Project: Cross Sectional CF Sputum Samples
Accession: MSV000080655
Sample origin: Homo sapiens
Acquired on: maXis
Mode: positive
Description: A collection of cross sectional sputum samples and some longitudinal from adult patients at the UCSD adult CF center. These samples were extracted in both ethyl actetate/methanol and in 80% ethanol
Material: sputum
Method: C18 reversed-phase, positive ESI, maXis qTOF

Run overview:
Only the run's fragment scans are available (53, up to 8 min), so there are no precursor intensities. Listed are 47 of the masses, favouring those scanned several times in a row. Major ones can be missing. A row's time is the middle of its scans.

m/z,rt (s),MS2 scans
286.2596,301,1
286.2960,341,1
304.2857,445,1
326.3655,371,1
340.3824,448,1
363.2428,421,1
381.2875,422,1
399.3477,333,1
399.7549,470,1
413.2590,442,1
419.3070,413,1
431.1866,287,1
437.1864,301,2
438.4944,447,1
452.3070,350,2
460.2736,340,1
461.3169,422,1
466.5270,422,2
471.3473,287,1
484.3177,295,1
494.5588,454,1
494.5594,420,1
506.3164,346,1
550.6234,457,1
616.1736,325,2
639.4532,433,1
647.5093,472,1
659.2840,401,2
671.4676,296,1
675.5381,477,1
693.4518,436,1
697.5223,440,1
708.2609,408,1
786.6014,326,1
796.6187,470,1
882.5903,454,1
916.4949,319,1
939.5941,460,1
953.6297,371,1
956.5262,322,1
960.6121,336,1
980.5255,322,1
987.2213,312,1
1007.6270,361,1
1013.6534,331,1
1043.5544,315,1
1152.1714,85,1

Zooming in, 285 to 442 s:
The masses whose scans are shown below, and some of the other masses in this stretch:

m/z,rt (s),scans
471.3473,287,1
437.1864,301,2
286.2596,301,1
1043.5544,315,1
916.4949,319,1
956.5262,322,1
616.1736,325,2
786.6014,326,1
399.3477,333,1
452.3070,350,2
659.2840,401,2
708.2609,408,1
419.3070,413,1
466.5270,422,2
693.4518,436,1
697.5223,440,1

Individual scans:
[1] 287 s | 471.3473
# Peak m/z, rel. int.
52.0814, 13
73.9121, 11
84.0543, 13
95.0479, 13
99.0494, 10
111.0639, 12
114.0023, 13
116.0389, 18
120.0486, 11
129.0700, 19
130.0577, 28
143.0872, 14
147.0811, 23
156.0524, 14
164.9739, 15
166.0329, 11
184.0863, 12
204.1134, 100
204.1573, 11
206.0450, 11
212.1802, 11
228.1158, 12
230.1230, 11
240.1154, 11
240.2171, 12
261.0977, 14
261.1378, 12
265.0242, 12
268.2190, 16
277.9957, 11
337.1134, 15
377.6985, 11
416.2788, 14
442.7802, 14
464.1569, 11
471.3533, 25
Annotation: Tentative composition C30H47O4+. Some main peaks are unassigned, so the spectrum may be mixed.

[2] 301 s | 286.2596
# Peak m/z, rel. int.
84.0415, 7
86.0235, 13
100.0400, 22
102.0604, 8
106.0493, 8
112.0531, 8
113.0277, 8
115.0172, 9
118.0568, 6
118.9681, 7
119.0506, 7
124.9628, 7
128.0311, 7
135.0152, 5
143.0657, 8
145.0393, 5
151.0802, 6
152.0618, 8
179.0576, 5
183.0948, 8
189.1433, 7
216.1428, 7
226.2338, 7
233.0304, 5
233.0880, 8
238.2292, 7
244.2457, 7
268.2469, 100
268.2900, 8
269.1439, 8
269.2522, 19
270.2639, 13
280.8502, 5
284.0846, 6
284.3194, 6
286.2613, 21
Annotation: Low-mass fragments fit 86.0235 C3H4NO2+. No confident formula. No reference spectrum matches.

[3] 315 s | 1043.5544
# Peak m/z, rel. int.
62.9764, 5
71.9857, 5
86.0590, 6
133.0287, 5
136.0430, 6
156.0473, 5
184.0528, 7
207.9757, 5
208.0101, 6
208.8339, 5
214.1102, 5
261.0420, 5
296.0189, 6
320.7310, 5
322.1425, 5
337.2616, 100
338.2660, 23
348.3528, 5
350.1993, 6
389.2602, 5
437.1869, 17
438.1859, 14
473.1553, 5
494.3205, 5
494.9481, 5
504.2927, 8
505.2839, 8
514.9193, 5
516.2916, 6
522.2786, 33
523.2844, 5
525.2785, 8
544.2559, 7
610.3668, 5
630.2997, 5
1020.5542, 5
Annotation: Tentatively the lipid LPS 18:2 (C24H44NO9P, [2M+H]+). Another ion of the same compound would help confirm this. Confidence 0.65.
Annotated peaks: 86.0590 C4H8NO+ | 133.0287 C8H5O2+ | 207.9757 CH8NO7P2+ | 208.0101 C5H6NO8+ | 261.0420 C12H10N2O3P+ | 350.1993 C16H34NO3P2+

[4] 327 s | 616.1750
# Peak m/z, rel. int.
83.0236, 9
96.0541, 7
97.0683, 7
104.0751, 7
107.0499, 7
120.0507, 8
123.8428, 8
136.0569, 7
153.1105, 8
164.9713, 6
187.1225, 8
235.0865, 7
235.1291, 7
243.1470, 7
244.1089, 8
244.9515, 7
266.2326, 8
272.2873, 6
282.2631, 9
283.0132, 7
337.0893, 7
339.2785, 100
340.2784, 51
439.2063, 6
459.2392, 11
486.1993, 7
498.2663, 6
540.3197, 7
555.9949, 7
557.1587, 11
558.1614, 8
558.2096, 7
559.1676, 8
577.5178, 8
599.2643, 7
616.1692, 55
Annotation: Low-mass fragments fit 107.0499 C7H7O+, 83.0236 C3H3N2O+. No confident formula. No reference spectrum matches.

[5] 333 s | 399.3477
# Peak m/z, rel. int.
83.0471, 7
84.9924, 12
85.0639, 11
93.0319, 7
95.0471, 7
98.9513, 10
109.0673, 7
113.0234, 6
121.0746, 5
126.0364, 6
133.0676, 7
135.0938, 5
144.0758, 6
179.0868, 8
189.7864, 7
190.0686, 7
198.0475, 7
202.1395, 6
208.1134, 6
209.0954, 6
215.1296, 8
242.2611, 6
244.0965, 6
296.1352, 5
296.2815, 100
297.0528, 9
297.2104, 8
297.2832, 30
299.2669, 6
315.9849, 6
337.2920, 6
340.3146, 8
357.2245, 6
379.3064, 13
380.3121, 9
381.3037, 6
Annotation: Low-mass fragments fit 144.0758 C5H10N3O2+, 113.0234 C5H5O3+. No confident formula. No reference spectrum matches.

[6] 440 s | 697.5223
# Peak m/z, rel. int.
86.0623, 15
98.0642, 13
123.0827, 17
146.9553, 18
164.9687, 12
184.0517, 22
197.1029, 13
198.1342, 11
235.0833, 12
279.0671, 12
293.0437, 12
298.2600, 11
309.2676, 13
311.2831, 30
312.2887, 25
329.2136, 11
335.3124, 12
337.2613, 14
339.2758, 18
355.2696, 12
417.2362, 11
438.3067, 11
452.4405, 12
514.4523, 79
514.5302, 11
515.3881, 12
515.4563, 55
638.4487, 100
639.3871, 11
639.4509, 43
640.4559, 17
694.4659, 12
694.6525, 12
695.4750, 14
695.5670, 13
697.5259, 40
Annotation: C37H75N2NaO6P+; most likely C37H75N2O6P as [M+Na]+. No structure assigned. Confidence 0.74.
Annotated peaks: 164.9687 C2H2N2O5P+ | 312.2887 C19H38NO2+ | 417.2362 C19H39NaO6P+ | 514.5302 C34H69NNa+ | 515.3881 C29H56O5P+ | 638.4487 C34H66NNaO6P+ (loss of C3H9N) | 697.5259 precursor

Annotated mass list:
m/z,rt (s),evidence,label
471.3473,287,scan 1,tentatively C30H47O4+ (the spectrum may be mixed)
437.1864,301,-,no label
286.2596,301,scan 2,no label
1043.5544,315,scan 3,"tentatively LPS 18:2, C24H44NO9P [2M+H]+"
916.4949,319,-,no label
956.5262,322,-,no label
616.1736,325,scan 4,no label
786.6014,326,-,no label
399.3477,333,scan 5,no label
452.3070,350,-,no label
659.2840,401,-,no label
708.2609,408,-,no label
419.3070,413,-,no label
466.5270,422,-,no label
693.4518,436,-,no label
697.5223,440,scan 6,probably C37H75N2O6P [M+Na]+